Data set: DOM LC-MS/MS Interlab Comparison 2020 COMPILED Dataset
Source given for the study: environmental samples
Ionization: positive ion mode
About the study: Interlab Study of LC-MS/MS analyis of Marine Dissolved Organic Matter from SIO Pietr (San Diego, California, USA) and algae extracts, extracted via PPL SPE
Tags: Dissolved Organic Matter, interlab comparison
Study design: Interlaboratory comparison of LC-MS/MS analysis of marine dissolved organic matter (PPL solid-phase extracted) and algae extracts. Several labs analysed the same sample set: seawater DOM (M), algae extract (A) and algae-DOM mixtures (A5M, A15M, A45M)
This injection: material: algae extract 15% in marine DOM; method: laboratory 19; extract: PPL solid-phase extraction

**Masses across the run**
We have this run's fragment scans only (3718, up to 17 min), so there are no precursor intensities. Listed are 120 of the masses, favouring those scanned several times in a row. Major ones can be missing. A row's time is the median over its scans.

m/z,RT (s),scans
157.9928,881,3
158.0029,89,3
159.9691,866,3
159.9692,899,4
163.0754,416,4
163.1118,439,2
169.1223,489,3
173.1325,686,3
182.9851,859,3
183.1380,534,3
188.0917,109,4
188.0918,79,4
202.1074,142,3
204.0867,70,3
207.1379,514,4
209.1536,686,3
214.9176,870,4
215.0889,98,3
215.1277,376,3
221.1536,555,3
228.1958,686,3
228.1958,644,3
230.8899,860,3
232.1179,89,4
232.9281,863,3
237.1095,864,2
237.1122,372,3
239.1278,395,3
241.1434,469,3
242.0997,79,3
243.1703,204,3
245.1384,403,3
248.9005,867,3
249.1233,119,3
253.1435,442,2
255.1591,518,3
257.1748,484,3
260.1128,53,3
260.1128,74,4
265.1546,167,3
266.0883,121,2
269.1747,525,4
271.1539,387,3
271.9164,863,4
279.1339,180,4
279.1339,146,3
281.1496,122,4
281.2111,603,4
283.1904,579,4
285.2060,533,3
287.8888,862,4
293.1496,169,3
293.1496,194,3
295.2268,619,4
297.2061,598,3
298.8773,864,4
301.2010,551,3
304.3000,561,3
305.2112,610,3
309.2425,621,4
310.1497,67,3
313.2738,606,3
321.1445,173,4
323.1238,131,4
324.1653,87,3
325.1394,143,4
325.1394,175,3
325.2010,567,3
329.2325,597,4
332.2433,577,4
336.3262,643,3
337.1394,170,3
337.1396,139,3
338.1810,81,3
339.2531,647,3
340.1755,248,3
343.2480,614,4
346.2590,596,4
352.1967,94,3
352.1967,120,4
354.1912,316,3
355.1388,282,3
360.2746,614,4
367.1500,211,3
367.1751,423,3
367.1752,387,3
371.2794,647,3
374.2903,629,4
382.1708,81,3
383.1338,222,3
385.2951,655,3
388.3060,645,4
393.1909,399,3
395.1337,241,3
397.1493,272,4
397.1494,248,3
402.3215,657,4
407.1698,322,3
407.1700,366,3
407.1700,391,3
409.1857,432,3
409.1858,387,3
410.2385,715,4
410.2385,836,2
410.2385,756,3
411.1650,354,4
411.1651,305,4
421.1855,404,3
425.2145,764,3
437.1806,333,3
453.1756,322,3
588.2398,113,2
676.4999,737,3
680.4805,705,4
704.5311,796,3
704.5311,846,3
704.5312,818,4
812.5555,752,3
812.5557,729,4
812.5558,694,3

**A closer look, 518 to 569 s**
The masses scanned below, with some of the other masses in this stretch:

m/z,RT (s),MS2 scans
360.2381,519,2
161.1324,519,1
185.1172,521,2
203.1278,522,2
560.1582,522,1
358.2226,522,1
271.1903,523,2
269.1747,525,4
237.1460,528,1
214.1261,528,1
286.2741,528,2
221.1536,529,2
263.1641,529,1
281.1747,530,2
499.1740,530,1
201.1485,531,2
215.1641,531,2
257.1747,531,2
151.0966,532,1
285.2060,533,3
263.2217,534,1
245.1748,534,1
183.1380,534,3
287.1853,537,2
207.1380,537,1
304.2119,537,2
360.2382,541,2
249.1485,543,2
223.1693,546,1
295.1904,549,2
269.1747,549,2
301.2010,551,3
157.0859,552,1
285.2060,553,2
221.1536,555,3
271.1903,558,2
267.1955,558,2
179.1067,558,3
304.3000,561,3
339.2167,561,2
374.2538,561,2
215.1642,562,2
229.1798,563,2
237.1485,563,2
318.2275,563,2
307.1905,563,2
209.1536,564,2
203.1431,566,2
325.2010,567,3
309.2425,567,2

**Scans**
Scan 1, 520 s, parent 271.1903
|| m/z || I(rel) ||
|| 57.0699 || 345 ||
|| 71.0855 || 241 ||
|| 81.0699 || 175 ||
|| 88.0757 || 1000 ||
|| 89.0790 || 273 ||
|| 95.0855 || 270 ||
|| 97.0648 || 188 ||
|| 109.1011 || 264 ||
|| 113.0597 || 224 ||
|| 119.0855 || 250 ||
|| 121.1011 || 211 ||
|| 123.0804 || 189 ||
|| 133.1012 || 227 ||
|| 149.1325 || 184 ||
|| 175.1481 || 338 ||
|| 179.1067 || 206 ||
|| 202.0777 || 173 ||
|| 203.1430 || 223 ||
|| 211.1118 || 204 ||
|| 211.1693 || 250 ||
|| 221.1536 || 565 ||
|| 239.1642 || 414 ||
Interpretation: C15H27O4+; most likely C15H26O4 as [M+H]+. No structure assigned. (p = 0.86).
Annotated peaks: 239.1642: C14H23O3+ (CH4O lost); 221.1536: C14H21O2+; 211.1693: C13H23O2+ (C2H4O2 lost); 203.1430: C14H19O+; 175.1481: C13H19+; 149.1325: C11H17+ (C4H10O4 lost); 133.1012: C10H13+; 119.0855: C9H11+; 113.0597: C6H9O2+ (C9H18O2 lost); 109.1011: C8H13+ (C7H14O4 lost); 97.0648: C6H9O+ (C9H18O3 lost); 95.0855: C7H11+ (C8H16O4 lost); 81.0699: C6H9+ (C9H18O4 lost); 71.0855: C5H11+; 57.0699: C4H9+

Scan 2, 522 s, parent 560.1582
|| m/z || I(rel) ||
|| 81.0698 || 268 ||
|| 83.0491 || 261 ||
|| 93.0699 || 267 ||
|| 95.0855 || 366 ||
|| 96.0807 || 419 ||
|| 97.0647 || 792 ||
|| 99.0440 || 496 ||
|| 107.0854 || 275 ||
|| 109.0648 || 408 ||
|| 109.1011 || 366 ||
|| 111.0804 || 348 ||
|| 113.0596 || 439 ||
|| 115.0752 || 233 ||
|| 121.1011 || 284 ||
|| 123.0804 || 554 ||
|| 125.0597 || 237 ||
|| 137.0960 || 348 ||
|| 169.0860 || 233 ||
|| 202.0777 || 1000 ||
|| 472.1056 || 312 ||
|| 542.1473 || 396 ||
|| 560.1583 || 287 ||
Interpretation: Mass differences fit H2O to 542.1473. Formula candidates: C27H30NO10S+, score 0.82. Top candidate: [M+H]+ of C27H29NO10S. Assuming C27H30NO10S+: peaks explained: 542.1473 C27H28NO9S+, 472.1056 C23H22NO8S+, 169.0860 C9H13O3+, 137.0960 C9H13O+, 125.0597 C7H9O2+, 115.0752 C6H11O2+, 113.0596 C6H9O2+, 111.0804 C7H11O+, 109.1011 C8H13+, 109.0648 C7H9O+, 107.0854 C8H11+, 99.0440 C5H7O2+, 97.0647 C6H9O+, 96.0807 C6H10N+, 95.0855 C7H11+, 93.0699 C7H9+, 83.0491 C5H7O+, 81.0698 C6H9+.

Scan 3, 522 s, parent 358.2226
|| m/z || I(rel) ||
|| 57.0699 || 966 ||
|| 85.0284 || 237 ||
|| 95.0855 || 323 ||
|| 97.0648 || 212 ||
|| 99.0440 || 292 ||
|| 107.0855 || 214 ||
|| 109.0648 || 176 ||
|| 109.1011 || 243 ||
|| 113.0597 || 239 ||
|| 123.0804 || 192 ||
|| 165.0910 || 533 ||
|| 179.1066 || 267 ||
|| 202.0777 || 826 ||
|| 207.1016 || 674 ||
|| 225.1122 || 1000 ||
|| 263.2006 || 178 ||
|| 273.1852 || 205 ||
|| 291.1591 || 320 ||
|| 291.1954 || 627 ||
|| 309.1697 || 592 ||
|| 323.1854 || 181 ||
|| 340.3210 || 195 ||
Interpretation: Best ion formula, uncertain: C18H32NO6+. (p = 0.56).
Annotated peaks: 323.1854: C18H27O5+ (H2O + NH3 lost); 309.1697: C17H25O5+; 291.1591: C17H23O4+; 263.2006: C17H27O2+ (CH5NO4 lost); 225.1122: C12H17O4+ (C6H15NO2 lost); 179.1066: C11H15O2+ (C7H17NO4 lost); 165.0910: C10H13O2+ (C8H19NO4 lost); 113.0597: C6H9O2+; 109.1011: C8H13+; 109.0648: C7H9O+; 107.0855: C8H11+; 99.0440: C5H7O2+; 97.0648: C6H9O+; 95.0855: C7H11+; 85.0284: C4H5O2+; 57.0699: C4H9+

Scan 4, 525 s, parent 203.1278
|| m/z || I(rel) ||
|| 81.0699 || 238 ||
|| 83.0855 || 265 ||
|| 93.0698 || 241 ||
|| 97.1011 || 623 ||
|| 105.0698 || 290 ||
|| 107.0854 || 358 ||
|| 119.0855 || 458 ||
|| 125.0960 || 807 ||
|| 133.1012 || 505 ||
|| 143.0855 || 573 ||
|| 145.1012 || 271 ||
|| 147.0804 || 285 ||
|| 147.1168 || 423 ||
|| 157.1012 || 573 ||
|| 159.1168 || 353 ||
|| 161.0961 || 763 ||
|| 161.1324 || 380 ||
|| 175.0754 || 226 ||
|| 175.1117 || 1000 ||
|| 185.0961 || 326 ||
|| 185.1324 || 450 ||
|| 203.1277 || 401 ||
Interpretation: C10H19O4+; most likely C10H18O4 as [M+H]+. No structure assigned.

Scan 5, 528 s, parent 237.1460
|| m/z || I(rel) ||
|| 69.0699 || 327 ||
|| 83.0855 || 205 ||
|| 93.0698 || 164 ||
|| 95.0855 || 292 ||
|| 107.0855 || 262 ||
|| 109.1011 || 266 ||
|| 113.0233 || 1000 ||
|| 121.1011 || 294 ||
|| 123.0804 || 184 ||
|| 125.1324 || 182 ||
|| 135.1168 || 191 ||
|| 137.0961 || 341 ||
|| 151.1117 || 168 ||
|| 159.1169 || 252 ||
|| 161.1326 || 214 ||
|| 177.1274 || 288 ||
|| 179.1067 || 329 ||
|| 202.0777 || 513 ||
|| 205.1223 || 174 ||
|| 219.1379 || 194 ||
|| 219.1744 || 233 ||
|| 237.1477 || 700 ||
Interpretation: By mass alone: 125.1324 C9H17+, 109.1011 C8H13+, 95.0855 C7H11+, 83.0855 C6H11+, 69.0699 C5H9+.

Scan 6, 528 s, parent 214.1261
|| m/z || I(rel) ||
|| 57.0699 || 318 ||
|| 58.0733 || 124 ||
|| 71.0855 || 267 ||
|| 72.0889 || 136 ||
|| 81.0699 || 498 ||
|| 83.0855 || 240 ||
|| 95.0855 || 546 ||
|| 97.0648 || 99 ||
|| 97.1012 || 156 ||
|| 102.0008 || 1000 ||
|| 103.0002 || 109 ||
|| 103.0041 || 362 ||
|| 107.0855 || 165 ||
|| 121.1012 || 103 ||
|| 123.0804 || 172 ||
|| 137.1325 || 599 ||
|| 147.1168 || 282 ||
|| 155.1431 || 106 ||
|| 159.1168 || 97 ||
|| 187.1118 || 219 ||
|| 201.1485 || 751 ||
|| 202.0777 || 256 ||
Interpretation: C11H20NOS+; most likely C11H19NOS as [M+H]+. No structure assigned. (p = 0.78).
Annotated peaks: 155.1431: C10H19O+ (CHNS lost); 147.1168: C11H15+; 137.1325: C10H17+ (CH3NOS lost); 107.0855: C8H11+ (C3H9NOS lost); 102.0008: C3H4NOS+ (C8H16 lost); 97.1012: C7H13+ (C4H7NOS lost); 97.0648: C6H9O+ (C5H11NS lost); 95.0855: C7H11+ (C4H9NOS lost); 83.0855: C6H11+ (C5H9NOS lost); 81.0699: C6H9+ (C5H11NOS lost); 71.0855: C5H11+ (C6H9NOS lost); 57.0699: C4H9+ (C7H11NOS lost)

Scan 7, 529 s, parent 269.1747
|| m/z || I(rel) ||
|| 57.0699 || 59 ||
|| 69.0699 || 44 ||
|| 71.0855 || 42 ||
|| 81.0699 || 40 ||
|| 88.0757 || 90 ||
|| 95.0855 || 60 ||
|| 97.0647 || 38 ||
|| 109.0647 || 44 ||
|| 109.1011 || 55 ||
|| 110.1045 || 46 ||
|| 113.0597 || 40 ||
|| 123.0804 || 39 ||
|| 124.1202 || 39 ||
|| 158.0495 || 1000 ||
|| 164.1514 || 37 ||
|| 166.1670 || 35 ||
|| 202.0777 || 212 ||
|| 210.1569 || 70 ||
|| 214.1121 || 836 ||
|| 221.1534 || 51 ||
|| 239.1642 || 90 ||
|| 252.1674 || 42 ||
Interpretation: Ion formula C15H25O4+; adduct and structure open. This scan alone may not settle the call. Some main peaks are unassigned, so the spectrum may be mixed.

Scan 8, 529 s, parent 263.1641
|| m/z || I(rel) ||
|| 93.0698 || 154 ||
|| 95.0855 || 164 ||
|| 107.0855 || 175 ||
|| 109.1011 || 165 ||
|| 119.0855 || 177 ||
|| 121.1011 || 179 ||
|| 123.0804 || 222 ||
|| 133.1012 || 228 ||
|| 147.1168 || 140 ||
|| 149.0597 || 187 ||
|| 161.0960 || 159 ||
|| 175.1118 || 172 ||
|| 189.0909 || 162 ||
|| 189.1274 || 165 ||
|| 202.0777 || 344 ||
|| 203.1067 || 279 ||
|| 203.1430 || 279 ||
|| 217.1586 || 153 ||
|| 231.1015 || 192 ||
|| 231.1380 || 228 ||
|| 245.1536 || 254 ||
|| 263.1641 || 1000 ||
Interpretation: Ion formula C16H23O3+; adduct and structure open. (p = 1.00).
Annotated peaks: 263.1641: C16H23O3+ (precursor); 245.1536: C16H21O2+ (H2O lost); 231.1380: C15H19O2+ (CH4O lost); 217.1586: C15H21O+ (CH2O2 lost); 203.1430: C14H19O+ (C2H4O2 lost); 203.1067: C13H15O2+ (C3H8O lost); 189.1274: C13H17O+ (C3H6O2 lost); 189.0909: C12H13O2+ (C4H10O lost); 175.1118: C12H15O+ (C4H8O2 lost); 161.0960: C11H13O+ (C5H10O2 lost); 149.0597: C9H9O2+ (C7H14O lost); 147.1168: C11H15+ (C5H8O3 lost); 133.1012: C10H13+ (C6H10O3 lost); 119.0855: C9H11+ (C7H12O3 lost); 109.1011: C8H13+ (C8H10O3 lost); 107.0855: C8H11+ (C8H12O3 lost); 95.0855: C7H11+ (C9H12O3 lost); 93.0698: C7H9+ (C9H14O3 lost)

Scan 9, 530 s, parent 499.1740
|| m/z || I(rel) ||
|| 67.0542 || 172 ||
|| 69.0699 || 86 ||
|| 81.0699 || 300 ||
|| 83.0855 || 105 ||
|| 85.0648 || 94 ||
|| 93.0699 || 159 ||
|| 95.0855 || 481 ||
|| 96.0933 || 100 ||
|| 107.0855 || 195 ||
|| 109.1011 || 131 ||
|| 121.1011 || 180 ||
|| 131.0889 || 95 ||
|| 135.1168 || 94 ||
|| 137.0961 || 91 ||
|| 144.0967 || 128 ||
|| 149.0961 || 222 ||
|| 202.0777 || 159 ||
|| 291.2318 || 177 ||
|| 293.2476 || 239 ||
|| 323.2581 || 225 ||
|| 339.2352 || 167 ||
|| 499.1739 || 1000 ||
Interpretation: By mass alone: 149.0961 C10H13O+, 137.0961 C9H13O+, 135.1168 C10H15+, 109.1011 C8H13+, 107.0855 C8H11+, 95.0855 C7H11+, 93.0699 C7H9+, 85.0648 C5H9O+, 83.0855 C6H11+, 81.0699 C6H9+, 69.0699 C5H9+, 67.0542 C5H7+.

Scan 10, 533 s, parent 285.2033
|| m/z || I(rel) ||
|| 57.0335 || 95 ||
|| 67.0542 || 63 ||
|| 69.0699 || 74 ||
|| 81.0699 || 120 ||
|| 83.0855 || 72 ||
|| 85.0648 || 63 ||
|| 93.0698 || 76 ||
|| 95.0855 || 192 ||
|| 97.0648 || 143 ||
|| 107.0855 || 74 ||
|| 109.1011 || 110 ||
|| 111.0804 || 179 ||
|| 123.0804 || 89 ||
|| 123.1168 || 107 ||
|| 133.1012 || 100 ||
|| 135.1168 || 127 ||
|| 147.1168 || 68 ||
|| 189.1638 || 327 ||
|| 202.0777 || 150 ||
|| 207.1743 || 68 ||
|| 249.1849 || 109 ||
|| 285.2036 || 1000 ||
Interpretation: [M+Na]+ of C14H30O4; best candidate, uncertain: 2-[2-(2-octoxyethoxy)ethoxy]ethanol, CCCCCCCCOCCOCCOCCO. This ion alone may not settle the call. (p = 0.51).
Annotated peaks: 285.2036: C14H30NaO4+ (precursor); 207.1743: C14H23O+; 189.1638: C14H21+; 147.1168: C11H15+; 135.1168: C10H15+; 133.1012: C10H13+; 123.1168: C9H15+; 111.0804: C7H11O+; 109.1011: C8H13+; 107.0855: C8H11+; 97.0648: C6H9O+; 95.0855: C7H11+; 93.0698: C7H9+; 85.0648: C5H9O+; 83.0855: C6H11+; 81.0699: C6H9+; 69.0699: C5H9+; 67.0542: C5H7+; 57.0335: C3H5O+

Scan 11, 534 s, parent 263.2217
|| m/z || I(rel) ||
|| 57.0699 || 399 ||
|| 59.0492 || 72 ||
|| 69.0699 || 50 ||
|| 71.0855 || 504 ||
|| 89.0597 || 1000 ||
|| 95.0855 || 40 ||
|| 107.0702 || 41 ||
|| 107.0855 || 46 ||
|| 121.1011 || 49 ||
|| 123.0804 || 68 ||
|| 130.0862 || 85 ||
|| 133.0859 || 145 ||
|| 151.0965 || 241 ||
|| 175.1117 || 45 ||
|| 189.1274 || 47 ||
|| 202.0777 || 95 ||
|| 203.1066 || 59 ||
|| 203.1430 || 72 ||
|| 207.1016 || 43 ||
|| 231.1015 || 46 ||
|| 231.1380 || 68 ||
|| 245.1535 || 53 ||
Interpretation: [M+H]+ of C14H30O4; a weak lead is 2-[2-(2-octoxyethoxy)ethoxy]ethanol, CCCCCCCCOCCOCCOCCO or something close to it. (p = 0.51).
Possible structures for C14H30O4 [M+H]+ (probability): 2-[2-(2-octoxyethoxy)ethoxy]ethanol, CCCCCCCCOCCOCCOCCO 37%; none of these 63%
Annotated peaks: 151.0965: C6H15O4+ (C8H16 lost); 107.0855: C8H11+; 107.0702: C4H11O3+ (C10H20O lost); 95.0855: C7H11+; 71.0855: C5H11+ (C9H20O4 lost); 69.0699: C5H9+; 59.0492: C3H7O+; 57.0699: C4H9+

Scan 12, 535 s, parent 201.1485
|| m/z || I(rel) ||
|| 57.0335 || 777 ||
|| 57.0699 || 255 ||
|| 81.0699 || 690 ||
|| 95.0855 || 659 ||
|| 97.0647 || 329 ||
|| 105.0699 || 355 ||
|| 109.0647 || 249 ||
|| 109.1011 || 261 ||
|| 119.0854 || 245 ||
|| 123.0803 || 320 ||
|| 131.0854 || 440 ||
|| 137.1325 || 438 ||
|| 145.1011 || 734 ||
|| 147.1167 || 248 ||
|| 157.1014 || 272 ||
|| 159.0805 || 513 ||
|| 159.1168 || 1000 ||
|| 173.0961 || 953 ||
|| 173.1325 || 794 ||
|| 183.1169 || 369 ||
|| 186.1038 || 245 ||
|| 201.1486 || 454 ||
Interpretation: C11H21O3+; most likely C11H20O3 as [M+H]+. No structure assigned. (p = 0.81).
Annotated peaks: 201.1486: C11H21O3+ (precursor); 147.1167: C11H15+ (3 H2O lost); 137.1325: C10H17+ (CH2O2 + H2O lost); 131.0854: C10H11+; 119.0854: C9H11+; 109.1011: C8H13+ (C3H8O3 lost); 109.0647: C7H9O+; 105.0699: C8H9+; 97.0647: C6H9O+ (C5H12O2 lost); 95.0855: C7H11+ (C4H10O3 lost); 81.0699: C6H9+ (C5H12O3 lost); 57.0699: C4H9+ (C7H12O3 lost); 57.0335: C3H5O+ (C8H16O2 lost)

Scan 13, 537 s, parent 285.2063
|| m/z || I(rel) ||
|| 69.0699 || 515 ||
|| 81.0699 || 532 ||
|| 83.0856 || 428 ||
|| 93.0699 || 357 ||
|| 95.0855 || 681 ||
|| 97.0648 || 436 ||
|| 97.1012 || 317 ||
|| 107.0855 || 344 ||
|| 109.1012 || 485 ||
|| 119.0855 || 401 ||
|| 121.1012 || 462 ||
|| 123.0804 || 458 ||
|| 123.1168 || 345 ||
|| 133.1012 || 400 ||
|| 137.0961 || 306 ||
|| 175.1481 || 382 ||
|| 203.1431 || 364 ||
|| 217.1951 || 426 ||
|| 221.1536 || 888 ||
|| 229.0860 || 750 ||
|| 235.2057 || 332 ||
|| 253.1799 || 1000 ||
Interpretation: C16H29O4+; most likely C16H28O4 as [M+H]+. No structure assigned. (p = 0.83).
Annotated peaks: 253.1799: C15H25O3+ (CH4O lost); 221.1536: C14H21O2+; 203.1431: C14H19O+; 175.1481: C13H19+; 137.0961: C9H13O+ (C7H16O3 lost); 133.1012: C10H13+; 123.1168: C9H15+ (C7H14O4 lost); 119.0855: C9H11+; 109.1012: C8H13+ (C8H16O4 lost); 107.0855: C8H11+ (C8H18O4 lost); 97.1012: C7H13+ (C9H16O4 lost); 97.0648: C6H9O+ (C10H20O3 lost); 95.0855: C7H11+ (C9H18O4 lost); 93.0699: C7H9+ (C9H20O4 lost); 83.0856: C6H11+; 81.0699: C6H9+; 69.0699: C5H9+

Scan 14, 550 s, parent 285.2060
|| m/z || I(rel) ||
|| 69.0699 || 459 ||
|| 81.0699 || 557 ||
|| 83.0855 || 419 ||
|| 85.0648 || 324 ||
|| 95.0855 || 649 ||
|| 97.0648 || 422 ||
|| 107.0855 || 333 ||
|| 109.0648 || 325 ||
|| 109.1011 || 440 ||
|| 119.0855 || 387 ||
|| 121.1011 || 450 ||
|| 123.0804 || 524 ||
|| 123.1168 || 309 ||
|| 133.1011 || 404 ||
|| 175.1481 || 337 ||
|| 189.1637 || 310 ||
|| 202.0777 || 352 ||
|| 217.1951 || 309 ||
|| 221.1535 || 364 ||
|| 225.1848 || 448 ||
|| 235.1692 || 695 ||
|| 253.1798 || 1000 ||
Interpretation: C16H29O4+; most likely C16H28O4 as [M+H]+. No structure assigned. (p = 0.84).
Annotated peaks: 253.1798: C15H25O3+ (CH4O lost); 235.1692: C15H23O2+; 225.1848: C14H25O2+ (C2H4O2 lost); 221.1535: C14H21O2+; 189.1637: C14H21+; 175.1481: C13H19+; 133.1011: C10H13+; 123.1168: C9H15+ (C7H14O4 lost); 119.0855: C9H11+; 109.1011: C8H13+ (C8H16O4 lost); 109.0648: C7H9O+ (C9H20O3 lost); 107.0855: C8H11+ (C8H18O4 lost); 97.0648: C6H9O+ (C10H20O3 lost); 95.0855: C7H11+ (C9H18O4 lost); 85.0648: C5H9O+; 83.0855: C6H11+; 81.0699: C6H9+; 69.0699: C5H9+

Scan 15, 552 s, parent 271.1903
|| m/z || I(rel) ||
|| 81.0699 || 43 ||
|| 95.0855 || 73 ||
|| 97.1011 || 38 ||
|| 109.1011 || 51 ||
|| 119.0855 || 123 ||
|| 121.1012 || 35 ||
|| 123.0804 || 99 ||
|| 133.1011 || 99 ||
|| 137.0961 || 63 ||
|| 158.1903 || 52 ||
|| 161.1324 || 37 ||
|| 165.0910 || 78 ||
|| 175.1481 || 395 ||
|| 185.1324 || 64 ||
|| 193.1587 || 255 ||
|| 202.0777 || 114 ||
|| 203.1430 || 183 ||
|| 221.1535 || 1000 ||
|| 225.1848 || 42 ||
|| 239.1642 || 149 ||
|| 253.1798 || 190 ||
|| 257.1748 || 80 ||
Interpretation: Tentatively the lipid FA 14:2;O2 methyl ester (C15H26O4, [M+H]+). (p = 0.53).
Annotated peaks: 257.1748: C14H25O4+ (CH2 lost); 253.1798: C15H25O3+ (H2O lost); 239.1642: C14H23O3+ (CH4O lost); 225.1848: C14H25O2+ (CH2O2 lost); 221.1535: C14H21O2+; 203.1430: C14H19O+; 193.1587: C13H21O+ (C2H6O3 lost); 185.1324: C14H17+; 175.1481: C13H19+; 137.0961: C9H13O+ (C6H14O3 lost); 133.1011: C10H13+; 119.0855: C9H11+; 109.1011: C8H13+ (C7H14O4 lost); 95.0855: C7H11+ (C8H16O4 lost); 81.0699: C6H9+ (C9H18O4 lost)

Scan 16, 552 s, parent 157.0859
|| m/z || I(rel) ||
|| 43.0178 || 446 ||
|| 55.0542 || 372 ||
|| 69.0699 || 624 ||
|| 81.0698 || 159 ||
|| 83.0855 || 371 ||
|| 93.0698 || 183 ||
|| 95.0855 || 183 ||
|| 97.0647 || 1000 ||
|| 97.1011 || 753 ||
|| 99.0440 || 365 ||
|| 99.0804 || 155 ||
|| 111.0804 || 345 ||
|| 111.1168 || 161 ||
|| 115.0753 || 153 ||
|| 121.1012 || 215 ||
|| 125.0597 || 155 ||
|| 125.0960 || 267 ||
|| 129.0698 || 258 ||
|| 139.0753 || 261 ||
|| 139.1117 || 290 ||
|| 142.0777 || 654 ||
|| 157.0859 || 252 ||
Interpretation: C8H13O3+; most likely C8H12O3 as [M+H]+. No structure assigned. (p = 0.72).
Annotated peaks: 157.0859: C8H13O3+ (precursor); 139.0753: C8H11O2+ (H2O lost); 125.0597: C7H9O2+ (CH4O lost); 115.0753: C6H11O2+ (C2H2O lost); 111.0804: C7H11O+ (CH2O2 lost); 99.0804: C6H11O+ (C2H2O2 lost); 99.0440: C5H7O2+ (C3H6O lost); 97.0647: C6H9O+ (C2H4O2 lost); 95.0855: C7H11+ (CH2O3 lost); 93.0698: C7H9+ (CH2O2 + H2O lost); 83.0855: C6H11+ (C2H2O3 lost); 81.0698: C6H9+ (C2H4O3 lost); 69.0699: C5H9+ (C3H4O3 lost); 55.0542: C4H7+ (C4H6O3 lost); 43.0178: C2H3O+ (C6H10O2 lost)

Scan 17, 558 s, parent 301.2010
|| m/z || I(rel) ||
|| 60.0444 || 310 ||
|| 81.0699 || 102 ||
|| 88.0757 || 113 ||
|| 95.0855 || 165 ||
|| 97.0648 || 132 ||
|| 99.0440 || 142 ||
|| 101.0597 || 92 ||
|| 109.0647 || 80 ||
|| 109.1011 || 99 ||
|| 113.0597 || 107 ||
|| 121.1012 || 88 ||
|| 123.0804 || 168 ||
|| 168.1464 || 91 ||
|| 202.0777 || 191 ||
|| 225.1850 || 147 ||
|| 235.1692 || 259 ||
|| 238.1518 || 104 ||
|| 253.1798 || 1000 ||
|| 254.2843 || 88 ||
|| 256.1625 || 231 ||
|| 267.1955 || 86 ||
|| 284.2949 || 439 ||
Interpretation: Best ion formula, uncertain: C16H29O5+. (p = 0.54).
Annotated peaks: 253.1798: C15H25O3+ (CH4O2 lost); 235.1692: C15H23O2+; 225.1850: C14H25O2+ (C2H4O3 lost); 113.0597: C6H9O2+ (C10H20O3 lost); 109.1011: C8H13+ (C8H16O5 lost); 109.0647: C7H9O+ (C9H20O4 lost); 101.0597: C5H9O2+; 99.0440: C5H7O2+; 97.0648: C6H9O+; 95.0855: C7H11+; 81.0699: C6H9+

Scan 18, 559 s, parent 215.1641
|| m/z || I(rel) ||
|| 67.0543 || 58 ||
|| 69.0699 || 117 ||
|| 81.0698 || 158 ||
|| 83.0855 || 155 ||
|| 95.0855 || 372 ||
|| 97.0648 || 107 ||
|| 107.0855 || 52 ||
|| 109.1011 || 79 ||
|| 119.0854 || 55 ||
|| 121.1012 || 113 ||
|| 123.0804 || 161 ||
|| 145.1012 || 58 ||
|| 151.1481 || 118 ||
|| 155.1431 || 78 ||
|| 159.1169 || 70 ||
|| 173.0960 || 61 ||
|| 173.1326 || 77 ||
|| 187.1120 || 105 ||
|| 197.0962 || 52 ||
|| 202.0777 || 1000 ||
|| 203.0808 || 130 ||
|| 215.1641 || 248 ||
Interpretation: C12H23O3+; most likely C12H22O3 as [M+H]+. No structure assigned.

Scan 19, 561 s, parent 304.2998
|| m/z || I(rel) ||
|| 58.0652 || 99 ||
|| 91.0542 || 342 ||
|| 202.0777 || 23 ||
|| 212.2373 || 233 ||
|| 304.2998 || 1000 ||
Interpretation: Likely Benzododecinium, CCCCCCCCCCCC[N+](C)(C)Cc1ccccc1 or a close isomer (C21H38N, [M]+). (p = 0.82).
Annotated peaks: 304.2998: C21H38N+ (precursor); 212.2373: C14H30N+ (C7H8 lost); 91.0542: C7H7+; 58.0652: C3H8N+

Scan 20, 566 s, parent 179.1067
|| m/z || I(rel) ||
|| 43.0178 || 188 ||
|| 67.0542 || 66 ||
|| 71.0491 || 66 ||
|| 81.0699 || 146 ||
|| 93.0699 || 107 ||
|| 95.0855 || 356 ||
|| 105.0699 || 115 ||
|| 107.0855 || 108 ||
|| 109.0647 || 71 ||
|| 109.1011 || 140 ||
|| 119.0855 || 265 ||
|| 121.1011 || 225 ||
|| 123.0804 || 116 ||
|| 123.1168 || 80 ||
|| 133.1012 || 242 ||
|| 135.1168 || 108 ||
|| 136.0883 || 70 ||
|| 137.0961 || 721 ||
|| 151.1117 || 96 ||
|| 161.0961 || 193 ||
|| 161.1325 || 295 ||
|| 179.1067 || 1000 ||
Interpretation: C11H15O2+; most likely C11H14O2 as [M+H]+. No structure assigned. (p = 0.81).
Possible structures for C11H14O2 [M+H]+ (probability): 3-acetyl-2,4,4-trimethylcyclohexa-2,5-dien-1-one, CC(=O)C1=C(C)C(=O)C=CC1(C)C 16%; 2,6-dimethyl-6-(2-oxopropyl)cyclohexa-2,4-dien-1-one, CC(=O)CC1(C)C=CC=C(C)C1=O 10%; 5-acetyl-4,6,6-trimethylcyclohexa-2,4-dien-1-one, CC(=O)C1=C(C)C=CC(=O)C1(C)C 7%; none of these 67%
Annotated peaks: 179.1067: C11H15O2+ (precursor); 161.0961: C11H13O+ (H2O lost); 151.1117: C10H15O+ (CO lost); 137.0961: C9H13O+ (C2H2O lost); 135.1168: C10H15+ (CO2 lost); 133.1012: C10H13+ (CH2O2 lost); 123.1168: C9H15+ (C2O2 lost); 119.0855: C9H11+ (C2H4O2 lost); 109.1011: C8H13+ (C3H2O2 lost); 109.0647: C7H9O+ (C4H6O lost); 107.0855: C8H11+ (C3H4O2 lost); 105.0699: C8H9+ (C3H6O2 lost); 95.0855: C7H11+ (C4H4O2 lost); 93.0699: C7H9+ (C4H6O2 lost); 81.0699: C6H9+ (C5H6O2 lost); 71.0491: C4H7O+ (C7H8O lost); 67.0542: C5H7+ (C6H8O2 lost); 43.0178: C2H3O+ (C9H12O lost)

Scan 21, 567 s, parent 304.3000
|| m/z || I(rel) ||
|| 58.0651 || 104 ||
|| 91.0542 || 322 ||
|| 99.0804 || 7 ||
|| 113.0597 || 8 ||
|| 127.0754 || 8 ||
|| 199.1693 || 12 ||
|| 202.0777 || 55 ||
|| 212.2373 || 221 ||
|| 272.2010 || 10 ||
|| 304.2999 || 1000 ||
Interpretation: Likely Benzododecinium, CCCCCCCCCCCC[N+](C)(C)Cc1ccccc1 or a close isomer (C21H38N, [M]+). (p = 0.81). Class: Benzene and substituted derivatives.
Annotated peaks: 304.2999: C21H38N+ (precursor); 212.2373: C14H30N+ (C7H8 lost); 91.0542: C7H7+; 58.0651: C3H8N+

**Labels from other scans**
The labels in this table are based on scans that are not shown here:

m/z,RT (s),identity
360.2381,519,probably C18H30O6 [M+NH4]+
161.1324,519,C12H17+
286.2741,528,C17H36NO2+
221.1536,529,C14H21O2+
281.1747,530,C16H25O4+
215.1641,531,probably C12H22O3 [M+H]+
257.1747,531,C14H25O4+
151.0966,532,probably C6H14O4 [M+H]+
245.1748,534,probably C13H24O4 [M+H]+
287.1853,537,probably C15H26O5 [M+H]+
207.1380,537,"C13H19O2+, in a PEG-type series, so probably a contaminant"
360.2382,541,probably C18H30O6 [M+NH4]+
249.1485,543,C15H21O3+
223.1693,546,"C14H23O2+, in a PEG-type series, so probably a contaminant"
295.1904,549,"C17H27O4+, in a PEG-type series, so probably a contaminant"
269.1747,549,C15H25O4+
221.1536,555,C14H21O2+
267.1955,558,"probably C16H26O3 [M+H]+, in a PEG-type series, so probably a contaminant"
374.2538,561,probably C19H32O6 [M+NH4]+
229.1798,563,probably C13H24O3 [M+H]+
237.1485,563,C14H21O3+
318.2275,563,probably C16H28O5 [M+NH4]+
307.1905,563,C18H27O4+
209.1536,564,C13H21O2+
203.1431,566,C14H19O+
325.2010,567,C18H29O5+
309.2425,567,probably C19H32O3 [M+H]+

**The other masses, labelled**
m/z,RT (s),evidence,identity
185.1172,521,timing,probably [M+H-H2O]+ of the molecule that gives 203.1278 (C10H18O4)
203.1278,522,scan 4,probably C10H18O4 [M+H]+
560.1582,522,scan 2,unknown
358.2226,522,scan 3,tentatively C18H32NO6+
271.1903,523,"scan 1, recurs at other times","probably C15H26O4 [M+H]+ (perhaps background, or a peak's tail)"
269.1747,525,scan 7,probably C15H25O4+ (the spectrum may be mixed)
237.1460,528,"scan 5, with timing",probably [M+Na]+ of the molecule that gives 215.1641 (C12H22O3)
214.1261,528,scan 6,probably C11H19NOS [M+H]+
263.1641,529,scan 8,C16H23O3+
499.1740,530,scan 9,unknown
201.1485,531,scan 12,probably C11H20O3 [M+H]+
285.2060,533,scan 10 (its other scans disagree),"tentatively 2-[2-(2-octoxyethoxy)ethoxy]ethanol, C14H30O4 [M+Na]+, usually a lab contaminant"
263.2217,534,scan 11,"tentatively 2-[2-(2-octoxyethoxy)ethoxy]ethanol or an isomer, C14H30O4 [M+H]+, usually a lab contaminant"
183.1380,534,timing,probably [M+H-H2O]+ of the molecule that gives 201.1485 (C11H20O3)
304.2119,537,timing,probably [M+NH4]+ of the molecule that gives 287.1853 (C15H26O5)
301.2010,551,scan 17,tentatively C16H29O5+
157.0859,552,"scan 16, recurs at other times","probably C8H12O3 [M+H]+ (perhaps background, or a peak's tail)"
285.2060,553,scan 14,probably C16H28O4 [M+H]+
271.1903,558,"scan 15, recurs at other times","tentatively FA 14:2;O2 methyl ester, C15H26O4 [M+H]+ (perhaps background, or a peak's tail)"
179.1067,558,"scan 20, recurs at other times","probably C11H14O2 [M+H]+ (perhaps background, or a peak's tail)"
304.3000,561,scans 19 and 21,"likely Benzododecinium or an isomer, C21H38N [M]+, usually a lab contaminant"
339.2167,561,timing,probably [M+H-H2O]+ of the molecule that gives 374.2538 (C19H32O6)
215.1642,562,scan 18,probably C12H22O3 [M+H]+

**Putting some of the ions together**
- At 522 s, 2 masses probably come from one molecule, C10H18O4: 203.1278 [M+H]+ and 185.1172 [M+H-H2O]+.
- At 531 s, 2 masses probably come from one molecule, C11H20O3: 201.1485 [M+H]+ and 183.1380 [M+H-H2O]+.
- At 531 s, 2 masses probably come from one molecule, C12H22O3: 215.1641 [M+H]+ and 237.1460 [M+Na]+.
- At 537 s, 2 masses probably come from one molecule, C15H26O5: 287.1853 [M+H]+ and 304.2119 [M+NH4]+.
- At 561 s, 2 masses probably come from one molecule, C19H32O6: 374.2538 [M+NH4]+ and 339.2167 [M+H-H2O]+.